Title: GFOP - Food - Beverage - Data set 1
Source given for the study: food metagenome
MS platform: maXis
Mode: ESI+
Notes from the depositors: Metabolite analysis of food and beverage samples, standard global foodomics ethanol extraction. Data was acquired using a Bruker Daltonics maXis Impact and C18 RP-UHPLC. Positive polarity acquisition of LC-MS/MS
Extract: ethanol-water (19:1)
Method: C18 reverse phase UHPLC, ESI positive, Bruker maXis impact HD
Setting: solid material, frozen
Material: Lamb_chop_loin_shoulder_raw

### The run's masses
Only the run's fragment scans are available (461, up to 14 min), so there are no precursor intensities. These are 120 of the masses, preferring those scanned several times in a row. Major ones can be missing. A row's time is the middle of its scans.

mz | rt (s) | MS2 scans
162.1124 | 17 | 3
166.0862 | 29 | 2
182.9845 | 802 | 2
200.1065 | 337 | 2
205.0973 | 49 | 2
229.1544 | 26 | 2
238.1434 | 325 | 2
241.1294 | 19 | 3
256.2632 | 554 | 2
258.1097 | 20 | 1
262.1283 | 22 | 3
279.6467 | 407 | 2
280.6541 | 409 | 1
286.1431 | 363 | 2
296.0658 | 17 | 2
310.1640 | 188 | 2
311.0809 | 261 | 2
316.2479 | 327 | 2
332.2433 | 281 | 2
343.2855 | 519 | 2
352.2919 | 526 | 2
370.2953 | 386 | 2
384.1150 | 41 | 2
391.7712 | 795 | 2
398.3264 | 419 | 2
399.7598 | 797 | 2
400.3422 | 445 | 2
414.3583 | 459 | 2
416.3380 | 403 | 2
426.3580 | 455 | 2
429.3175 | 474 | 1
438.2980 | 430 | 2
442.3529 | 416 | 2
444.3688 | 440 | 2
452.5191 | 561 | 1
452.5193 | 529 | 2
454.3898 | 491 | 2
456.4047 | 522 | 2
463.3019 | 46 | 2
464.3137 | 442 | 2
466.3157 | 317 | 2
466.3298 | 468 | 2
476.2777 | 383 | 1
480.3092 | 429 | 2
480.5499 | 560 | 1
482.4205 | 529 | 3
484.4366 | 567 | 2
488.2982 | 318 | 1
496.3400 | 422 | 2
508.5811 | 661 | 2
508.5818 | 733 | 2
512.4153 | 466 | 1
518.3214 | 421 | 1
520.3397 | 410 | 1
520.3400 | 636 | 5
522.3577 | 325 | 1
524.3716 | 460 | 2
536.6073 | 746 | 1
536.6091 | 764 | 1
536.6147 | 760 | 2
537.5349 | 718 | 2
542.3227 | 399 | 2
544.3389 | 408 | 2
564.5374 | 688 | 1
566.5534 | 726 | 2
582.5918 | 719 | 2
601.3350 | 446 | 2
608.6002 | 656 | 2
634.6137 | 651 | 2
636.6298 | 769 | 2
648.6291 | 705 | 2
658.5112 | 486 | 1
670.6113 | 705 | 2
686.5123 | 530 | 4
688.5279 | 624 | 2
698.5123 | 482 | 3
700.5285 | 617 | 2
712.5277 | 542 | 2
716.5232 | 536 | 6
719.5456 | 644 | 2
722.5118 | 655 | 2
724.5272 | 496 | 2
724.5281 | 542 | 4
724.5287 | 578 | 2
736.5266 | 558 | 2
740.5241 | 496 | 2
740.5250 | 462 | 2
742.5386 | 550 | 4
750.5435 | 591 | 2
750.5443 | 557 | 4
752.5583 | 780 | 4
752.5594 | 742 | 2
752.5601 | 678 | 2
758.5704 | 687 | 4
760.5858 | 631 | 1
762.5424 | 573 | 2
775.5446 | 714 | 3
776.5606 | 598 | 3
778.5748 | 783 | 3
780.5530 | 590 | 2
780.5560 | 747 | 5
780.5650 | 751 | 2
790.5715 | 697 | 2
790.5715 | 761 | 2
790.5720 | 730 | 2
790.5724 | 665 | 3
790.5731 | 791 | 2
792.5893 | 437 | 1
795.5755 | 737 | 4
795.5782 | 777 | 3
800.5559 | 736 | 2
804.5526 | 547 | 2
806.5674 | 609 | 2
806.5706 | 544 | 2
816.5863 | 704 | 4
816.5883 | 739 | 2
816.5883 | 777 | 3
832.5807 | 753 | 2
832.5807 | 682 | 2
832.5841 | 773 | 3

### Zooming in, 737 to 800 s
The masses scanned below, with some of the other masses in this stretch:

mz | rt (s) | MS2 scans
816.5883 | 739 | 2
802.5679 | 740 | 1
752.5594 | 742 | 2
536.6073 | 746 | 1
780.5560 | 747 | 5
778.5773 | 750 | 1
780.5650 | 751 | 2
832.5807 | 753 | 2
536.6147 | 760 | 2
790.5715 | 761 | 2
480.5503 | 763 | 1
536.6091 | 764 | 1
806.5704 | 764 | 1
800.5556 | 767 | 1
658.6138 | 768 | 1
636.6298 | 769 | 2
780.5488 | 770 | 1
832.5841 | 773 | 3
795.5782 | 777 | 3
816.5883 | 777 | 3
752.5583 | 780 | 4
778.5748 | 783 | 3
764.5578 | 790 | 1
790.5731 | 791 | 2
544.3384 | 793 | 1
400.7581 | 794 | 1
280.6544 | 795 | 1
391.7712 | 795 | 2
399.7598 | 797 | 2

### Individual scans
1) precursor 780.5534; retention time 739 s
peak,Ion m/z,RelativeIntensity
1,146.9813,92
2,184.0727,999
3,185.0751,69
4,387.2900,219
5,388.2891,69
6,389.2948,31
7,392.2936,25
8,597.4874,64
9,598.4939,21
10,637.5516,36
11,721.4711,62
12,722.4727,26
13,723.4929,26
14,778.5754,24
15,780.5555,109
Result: Best ion formula, uncertain: C42H80NNaO8P+. Likely class: Glycerophospholipids.
Assigned peaks: 146.9813 C2H5NaO4P+ | 387.2900 C25H39O3+ | 780.5555 C42H80NNaO8P+ precursor

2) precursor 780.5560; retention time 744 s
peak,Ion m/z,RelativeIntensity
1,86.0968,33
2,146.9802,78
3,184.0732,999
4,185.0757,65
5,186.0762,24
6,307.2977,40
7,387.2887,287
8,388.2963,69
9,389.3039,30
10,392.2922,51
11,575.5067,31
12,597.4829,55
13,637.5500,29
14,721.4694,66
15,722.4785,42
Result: Best ion formula, uncertain: C42H80NNaO8P+. Likely class: Glycerophospholipids.
Assigned peaks: 387.2887 C25H39O3+

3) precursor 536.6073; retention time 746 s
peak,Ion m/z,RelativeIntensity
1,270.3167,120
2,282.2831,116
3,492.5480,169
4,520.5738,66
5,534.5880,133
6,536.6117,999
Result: Reads as inorganic or metal-containing ion.

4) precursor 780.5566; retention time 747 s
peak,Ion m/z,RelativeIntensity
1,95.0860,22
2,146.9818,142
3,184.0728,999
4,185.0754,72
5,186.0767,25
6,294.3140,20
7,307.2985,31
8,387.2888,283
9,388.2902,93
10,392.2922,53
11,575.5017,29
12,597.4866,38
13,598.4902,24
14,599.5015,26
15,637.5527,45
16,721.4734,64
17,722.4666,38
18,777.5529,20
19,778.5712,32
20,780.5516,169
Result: Best ion formula, uncertain: C42H80NNaO8P+.
Assigned peaks: 146.9818 C2H5NaO4P+ | 387.2888 C25H39O3+ | 780.5516 C42H80NNaO8P+ precursor

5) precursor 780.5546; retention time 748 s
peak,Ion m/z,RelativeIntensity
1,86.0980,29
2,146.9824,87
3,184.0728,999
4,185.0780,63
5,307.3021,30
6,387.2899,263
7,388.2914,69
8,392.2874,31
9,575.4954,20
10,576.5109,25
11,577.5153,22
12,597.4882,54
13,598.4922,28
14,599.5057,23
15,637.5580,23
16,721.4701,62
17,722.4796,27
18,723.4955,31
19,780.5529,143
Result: Best ion formula, uncertain: C42H80NNaO8P+. Likely class: Glycerophospholipids.
Assigned peaks: 146.9824 C2H5NaO4P+ | 387.2899 C25H39O3+ | 597.4882 C39H65O4+ | 780.5529 C42H80NNaO8P+ precursor

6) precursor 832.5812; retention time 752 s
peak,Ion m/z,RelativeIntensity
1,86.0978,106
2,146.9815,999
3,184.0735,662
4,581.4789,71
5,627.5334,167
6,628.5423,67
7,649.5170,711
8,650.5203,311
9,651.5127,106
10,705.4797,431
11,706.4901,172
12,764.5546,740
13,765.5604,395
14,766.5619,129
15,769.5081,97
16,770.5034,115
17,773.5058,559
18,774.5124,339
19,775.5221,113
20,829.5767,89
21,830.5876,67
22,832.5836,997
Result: Likely formula C46H84NO8P ([M+Na]+, ion C46H84NNaO8P+).
Assigned peaks: 146.9815 C2H5NaO4P+ | 705.4797 C39H71NaO7P+ | 773.5058 C43H75NaO8P+ (C3H9N lost) | 774.5124 C43H76NaO8P+• | 775.5221 C43H77NaO8P+ (C3H7N lost) | 832.5836 C46H84NNaO8P+ precursor

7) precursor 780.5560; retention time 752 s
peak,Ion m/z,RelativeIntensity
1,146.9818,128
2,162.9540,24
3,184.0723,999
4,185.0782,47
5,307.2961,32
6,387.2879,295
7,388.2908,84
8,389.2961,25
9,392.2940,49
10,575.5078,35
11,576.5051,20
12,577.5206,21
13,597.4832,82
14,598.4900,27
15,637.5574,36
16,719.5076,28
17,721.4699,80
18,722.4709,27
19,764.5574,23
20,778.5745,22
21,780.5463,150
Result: Best ion formula, uncertain: C42H80NNaO8P+. Likely class: Glycerophospholipids.
Assigned peaks: 146.9818 C2H5NaO4P+ | 780.5463 C42H80NNaO8P+ precursor

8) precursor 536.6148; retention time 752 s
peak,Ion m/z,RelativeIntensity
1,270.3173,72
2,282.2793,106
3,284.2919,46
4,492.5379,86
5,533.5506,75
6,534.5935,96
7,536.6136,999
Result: Best ion formula, uncertain: C37H78N+. A better scan would help confirm this.

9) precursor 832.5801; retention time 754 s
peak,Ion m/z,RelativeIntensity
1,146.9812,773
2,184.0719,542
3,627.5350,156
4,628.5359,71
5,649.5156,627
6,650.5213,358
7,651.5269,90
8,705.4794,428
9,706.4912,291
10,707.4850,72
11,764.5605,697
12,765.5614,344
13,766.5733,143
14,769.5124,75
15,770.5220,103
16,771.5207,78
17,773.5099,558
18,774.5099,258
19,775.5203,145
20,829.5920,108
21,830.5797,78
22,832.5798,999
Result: Likely formula C46H84NO8P ([M+Na]+, ion C46H84NNaO8P+).
Assigned peaks: 146.9812 C2H5NaO4P+ | 627.5350 C41H71O4+ | 650.5213 C37H74NNaO4P+ | 705.4794 C39H71NaO7P+ | 764.5605 C44H79NO7P+ (C2H5NaO lost) | 773.5099 C43H75NaO8P+ (C3H9N lost) | 775.5203 C43H77NaO8P+ (C3H7N lost) | 832.5798 C46H84NNaO8P+ precursor

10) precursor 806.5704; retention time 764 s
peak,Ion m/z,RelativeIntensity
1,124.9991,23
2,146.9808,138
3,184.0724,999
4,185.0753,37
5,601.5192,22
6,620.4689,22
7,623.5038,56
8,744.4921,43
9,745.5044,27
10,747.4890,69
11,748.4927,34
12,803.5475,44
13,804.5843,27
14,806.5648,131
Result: Likely formula C46H80NO8P ([M+H]+, ion C46H81NO8P+).
Assigned peaks: 623.5038 C41H67O4+ | 744.4921 C43H71NO7P+ | 806.5648 C46H81NO8P+ precursor

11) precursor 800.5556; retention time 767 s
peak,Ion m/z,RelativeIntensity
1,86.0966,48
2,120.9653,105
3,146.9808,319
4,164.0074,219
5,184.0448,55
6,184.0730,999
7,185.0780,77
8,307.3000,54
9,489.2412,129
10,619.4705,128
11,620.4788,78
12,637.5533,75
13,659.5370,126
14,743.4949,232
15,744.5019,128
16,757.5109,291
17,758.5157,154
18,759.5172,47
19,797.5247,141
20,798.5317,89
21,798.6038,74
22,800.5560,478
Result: Best ion formula, uncertain: C45H80NNaO7P+.
Assigned peaks: 86.0966 C5H12N+ | 146.9808 C2H5NaO4P+ | 164.0074 C2H8NNaO4P+ | 307.3000 C21H39O+ | 743.4949 C42H73NaO7P+ (C3H7N lost) | 757.5109 C43H75NaO7P+ (C2H5N lost) | 800.5560 C45H80NNaO7P+ precursor

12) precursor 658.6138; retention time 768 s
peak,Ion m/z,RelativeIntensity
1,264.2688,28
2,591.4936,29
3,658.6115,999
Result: Best ion formula, uncertain: C41H81NNaO3+. This ion alone may not settle the call.

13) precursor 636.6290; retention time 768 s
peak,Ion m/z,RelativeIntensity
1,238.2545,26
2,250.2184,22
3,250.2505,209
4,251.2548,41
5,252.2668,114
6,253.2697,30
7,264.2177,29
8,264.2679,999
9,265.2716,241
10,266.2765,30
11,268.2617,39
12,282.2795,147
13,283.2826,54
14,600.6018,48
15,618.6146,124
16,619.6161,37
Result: The fragments point to ceramide: Cer 18:1;O2/23:0, C41H81NO3, [M+H]+.
Assigned peaks: 264.2679 C18H34N+ | 282.2795 C18H36NO+ | 618.6146 C41H80NO2+ (H2O lost)

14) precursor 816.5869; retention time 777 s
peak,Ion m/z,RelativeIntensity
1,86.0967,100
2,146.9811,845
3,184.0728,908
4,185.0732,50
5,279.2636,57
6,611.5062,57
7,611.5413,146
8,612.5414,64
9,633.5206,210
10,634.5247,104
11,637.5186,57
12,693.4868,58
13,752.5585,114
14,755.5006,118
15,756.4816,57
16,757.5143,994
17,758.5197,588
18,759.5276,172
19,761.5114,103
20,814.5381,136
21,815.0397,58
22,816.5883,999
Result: Best ion formula, uncertain: C46H84NNaO7P+.
Assigned peaks: 86.0967 C5H12N+ | 146.9811 C2H5NaO4P+ | 611.5413 C41H71O3+ | 693.4868 C40H70O7P+ | 757.5143 C43H75NaO7P+ (C3H9N lost) | 758.5197 C43H76NaO7P+• | 759.5276 C43H77NaO7P+ (C3H7N lost) | 816.5883 C46H84NNaO7P+ precursor

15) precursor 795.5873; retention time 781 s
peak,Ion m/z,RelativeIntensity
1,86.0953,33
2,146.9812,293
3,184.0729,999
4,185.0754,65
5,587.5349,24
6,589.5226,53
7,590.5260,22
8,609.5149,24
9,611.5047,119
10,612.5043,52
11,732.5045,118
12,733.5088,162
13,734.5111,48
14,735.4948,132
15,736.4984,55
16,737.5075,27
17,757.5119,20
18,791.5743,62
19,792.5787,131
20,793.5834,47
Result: Probably PC 33:1;O2, C41H80NO10P, as [M+NH4]+.
Assigned peaks: 611.5047 C40H67O4+ | 733.5088 C38H74N2O9P+

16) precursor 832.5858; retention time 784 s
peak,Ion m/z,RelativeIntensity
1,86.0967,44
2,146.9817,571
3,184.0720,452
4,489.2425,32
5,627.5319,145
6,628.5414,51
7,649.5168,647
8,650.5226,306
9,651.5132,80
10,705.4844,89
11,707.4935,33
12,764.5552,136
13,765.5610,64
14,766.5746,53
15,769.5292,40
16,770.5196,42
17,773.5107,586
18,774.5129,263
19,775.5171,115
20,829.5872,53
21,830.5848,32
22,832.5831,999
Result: Best ion formula, uncertain: C46H84NNaO8P+.
Assigned peaks: 86.0967 C5H12N+ | 146.9817 C2H5NaO4P+ | 773.5107 C43H75NaO8P+ (C3H9N lost) | 832.5831 C46H84NNaO8P+ precursor

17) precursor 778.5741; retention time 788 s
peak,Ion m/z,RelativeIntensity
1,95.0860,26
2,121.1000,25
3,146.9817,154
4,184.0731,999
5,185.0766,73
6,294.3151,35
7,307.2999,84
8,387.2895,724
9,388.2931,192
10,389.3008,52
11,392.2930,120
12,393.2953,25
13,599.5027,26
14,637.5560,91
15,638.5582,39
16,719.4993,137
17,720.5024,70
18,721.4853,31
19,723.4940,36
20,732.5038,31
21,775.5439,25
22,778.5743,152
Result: Best ion formula, uncertain: C45H81NO7P+.
Assigned peaks: 307.2999 C21H39O+ | 387.2895 C25H39O3+ | 637.5560 C43H73O3+ | 719.4993 C42H72O7P+ (C3H9N lost) | 778.5743 C45H81NO7P+ precursor

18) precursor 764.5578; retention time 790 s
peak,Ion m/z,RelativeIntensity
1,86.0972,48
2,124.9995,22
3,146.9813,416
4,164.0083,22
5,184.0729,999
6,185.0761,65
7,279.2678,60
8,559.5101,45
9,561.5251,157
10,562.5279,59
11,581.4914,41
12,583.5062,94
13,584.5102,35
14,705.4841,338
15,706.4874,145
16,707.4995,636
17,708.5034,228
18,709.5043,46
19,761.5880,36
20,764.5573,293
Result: Best ion formula, uncertain: C42H80NNaO7P+.
Assigned peaks: 86.0972 C5H12N+ | 146.9813 C2H5NaO4P+ | 279.2678 C19H35O+ | 561.5251 C37H69O3+ | 705.4841 C39H71NaO7P+ (C3H9N lost) | 707.4995 C39H73NaO7P+ (C3H7N lost) | 764.5573 C42H80NNaO7P+ precursor

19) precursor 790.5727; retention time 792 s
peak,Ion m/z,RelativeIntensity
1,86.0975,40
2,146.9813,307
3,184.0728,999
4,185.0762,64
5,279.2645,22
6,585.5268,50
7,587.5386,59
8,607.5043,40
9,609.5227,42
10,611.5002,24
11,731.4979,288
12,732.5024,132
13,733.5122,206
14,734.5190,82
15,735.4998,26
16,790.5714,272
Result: Best ion formula, uncertain: C44H82NNaO7P+.
Assigned peaks: 146.9813 C2H5NaO4P+ | 731.4979 C41H73NaO7P+ (C3H9N lost) | 733.5122 C41H75NaO7P+ (C3H7N lost) | 790.5714 C44H82NNaO7P+ precursor

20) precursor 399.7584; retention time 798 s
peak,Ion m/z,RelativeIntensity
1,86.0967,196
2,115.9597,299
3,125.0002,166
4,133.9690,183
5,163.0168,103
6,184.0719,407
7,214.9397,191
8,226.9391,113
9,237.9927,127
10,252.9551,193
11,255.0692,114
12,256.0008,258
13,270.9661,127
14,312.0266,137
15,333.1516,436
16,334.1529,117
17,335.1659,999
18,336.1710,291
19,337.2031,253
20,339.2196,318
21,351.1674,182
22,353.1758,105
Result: Small ions: 86.0967 C5H12N+.

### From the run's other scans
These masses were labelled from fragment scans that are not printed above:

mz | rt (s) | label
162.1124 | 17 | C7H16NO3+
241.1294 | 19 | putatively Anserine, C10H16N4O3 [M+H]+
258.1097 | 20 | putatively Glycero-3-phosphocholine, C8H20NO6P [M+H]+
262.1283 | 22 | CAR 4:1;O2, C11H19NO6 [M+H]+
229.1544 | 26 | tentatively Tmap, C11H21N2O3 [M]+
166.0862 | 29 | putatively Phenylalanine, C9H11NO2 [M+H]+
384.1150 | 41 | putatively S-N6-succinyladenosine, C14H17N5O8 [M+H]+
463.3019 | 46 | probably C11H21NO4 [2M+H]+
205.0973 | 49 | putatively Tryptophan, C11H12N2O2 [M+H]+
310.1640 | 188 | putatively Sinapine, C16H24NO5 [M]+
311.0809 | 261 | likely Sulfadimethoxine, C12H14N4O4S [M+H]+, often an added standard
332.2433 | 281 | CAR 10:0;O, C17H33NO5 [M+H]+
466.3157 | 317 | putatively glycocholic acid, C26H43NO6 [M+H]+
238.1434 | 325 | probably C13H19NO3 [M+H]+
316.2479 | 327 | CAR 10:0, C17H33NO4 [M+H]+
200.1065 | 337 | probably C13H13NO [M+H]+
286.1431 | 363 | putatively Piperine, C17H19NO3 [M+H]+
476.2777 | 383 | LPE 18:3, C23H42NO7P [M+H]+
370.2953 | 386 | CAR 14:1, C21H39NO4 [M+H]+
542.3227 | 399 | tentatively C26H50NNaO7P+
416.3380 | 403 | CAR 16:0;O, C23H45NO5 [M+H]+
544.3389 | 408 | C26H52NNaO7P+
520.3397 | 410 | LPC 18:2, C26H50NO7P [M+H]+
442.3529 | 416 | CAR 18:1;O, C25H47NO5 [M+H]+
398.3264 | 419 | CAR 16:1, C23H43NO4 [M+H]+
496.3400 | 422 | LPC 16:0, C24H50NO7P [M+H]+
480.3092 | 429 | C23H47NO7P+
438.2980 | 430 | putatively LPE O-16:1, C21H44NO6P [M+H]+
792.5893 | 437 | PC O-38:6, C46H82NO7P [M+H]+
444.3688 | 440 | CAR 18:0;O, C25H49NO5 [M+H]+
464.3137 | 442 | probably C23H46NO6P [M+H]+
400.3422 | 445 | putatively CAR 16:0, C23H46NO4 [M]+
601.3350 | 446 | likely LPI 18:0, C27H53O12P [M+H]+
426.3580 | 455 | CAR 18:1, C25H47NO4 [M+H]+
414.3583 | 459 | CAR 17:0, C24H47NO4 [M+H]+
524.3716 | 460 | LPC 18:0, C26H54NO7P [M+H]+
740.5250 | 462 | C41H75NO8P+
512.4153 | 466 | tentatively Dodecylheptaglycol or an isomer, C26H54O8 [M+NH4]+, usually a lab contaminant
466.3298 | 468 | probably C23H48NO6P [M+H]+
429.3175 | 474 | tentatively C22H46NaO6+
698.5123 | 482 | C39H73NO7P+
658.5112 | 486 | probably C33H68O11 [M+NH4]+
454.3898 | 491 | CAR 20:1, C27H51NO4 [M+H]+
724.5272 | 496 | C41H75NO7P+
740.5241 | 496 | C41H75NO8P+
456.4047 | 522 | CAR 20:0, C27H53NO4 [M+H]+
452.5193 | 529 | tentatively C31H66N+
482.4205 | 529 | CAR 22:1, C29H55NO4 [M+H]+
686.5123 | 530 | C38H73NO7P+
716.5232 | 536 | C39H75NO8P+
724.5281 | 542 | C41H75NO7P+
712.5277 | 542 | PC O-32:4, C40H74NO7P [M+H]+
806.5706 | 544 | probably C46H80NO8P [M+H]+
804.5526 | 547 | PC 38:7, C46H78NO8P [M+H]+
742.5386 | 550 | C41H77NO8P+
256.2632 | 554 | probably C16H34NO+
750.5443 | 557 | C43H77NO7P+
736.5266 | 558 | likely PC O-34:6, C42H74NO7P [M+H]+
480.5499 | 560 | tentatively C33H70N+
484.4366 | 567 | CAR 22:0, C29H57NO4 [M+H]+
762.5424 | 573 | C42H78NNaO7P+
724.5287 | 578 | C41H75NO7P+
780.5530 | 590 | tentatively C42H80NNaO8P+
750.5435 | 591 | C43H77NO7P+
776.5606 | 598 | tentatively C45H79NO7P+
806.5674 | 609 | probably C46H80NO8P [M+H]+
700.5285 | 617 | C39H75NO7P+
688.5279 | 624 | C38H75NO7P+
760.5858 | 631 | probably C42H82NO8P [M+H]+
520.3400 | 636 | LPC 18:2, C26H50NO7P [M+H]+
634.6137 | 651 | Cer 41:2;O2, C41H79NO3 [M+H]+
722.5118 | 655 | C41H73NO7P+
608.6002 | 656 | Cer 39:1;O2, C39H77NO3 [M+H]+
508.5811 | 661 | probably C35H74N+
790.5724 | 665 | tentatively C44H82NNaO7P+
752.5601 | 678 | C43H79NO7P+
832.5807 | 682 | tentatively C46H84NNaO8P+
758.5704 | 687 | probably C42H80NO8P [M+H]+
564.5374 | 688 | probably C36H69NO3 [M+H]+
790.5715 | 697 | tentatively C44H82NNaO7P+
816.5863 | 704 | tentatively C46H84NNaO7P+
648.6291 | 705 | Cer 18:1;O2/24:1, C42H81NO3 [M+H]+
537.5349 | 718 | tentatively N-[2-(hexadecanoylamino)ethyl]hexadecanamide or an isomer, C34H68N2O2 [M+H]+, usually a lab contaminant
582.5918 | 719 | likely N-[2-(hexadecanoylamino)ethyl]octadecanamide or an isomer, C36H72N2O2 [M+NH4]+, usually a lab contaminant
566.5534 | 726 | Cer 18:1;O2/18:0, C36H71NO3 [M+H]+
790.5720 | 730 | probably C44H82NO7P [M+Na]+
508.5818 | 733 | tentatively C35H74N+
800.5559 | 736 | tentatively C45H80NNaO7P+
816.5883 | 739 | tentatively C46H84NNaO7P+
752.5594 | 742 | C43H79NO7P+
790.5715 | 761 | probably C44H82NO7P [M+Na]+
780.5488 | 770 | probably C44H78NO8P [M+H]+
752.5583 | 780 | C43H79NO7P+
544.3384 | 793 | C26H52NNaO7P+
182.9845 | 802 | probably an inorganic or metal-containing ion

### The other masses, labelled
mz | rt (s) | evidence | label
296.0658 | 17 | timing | probably [M+K]+ of the molecule that gives 258.1097 (putatively Glycero-3-phosphocholine)
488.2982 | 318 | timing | probably [M+Na]+ of the molecule that gives 466.3157 (putatively glycocholic acid)
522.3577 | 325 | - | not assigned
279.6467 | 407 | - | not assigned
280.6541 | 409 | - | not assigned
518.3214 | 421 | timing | probably [M+Na]+ of the molecule that gives 496.3400 (LPC 16:0)
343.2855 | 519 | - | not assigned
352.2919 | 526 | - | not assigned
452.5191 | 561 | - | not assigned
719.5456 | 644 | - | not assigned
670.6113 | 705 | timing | probably [M+Na]+ of the molecule that gives 648.6291 (Cer 18:1;O2/24:1)
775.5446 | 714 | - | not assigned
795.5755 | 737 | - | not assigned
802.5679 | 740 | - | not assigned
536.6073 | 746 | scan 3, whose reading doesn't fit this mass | not assigned
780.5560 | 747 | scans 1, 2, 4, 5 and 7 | tentatively C42H80NNaO8P+
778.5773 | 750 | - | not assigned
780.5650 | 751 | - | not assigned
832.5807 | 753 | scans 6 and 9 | probably C46H84NO8P [M+Na]+
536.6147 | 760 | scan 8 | tentatively C37H78N+
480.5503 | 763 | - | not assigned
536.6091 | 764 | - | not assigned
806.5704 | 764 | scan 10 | probably C46H80NO8P [M+H]+
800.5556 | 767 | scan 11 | tentatively C45H80NNaO7P+
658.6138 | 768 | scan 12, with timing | probably [M+Na]+ of the molecule that gives 636.6298 (Cer 18:1;O2/23:0)
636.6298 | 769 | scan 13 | Cer 18:1;O2/23:0, C41H81NO3 [M+H]+
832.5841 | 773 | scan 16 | tentatively C46H84NNaO8P+
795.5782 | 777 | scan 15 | likely PC 33:1;O2, C41H80NO10P [M+NH4]+
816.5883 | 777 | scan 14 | tentatively C46H84NNaO7P+
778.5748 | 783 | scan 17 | tentatively C45H81NO7P+
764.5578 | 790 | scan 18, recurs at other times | tentatively C42H80NNaO7P+ (perhaps background, or a peak's tail)
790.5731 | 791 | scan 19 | tentatively C44H82NNaO7P+
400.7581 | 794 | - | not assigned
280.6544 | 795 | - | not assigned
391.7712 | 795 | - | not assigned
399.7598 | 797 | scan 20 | not assigned

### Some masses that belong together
- At 20 s, 2 masses probably come from one molecule, putatively Glycero-3-phosphocholine (C8H20NO6P): 258.1097 [M+H]+ and 296.0658 [M+K]+.
- At 317 s, 2 masses probably come from one molecule, putatively glycocholic acid (C26H43NO6): 466.3157 [M+H]+ and 488.2982 [M+Na]+.
- At 422 s, 2 masses probably come from one molecule, LPC 16:0 (C24H50NO7P): 496.3400 [M+H]+ and 518.3214 [M+Na]+.
- At 705 s, 2 masses probably come from one molecule, Cer 18:1;O2/24:1 (C42H81NO3): 648.6291 [M+H]+ and 670.6113 [M+Na]+.
- At 769 s, 2 masses probably come from one molecule, Cer 18:1;O2/23:0 (C41H81NO3): 636.6298 [M+H]+ and 658.6138 [M+Na]+.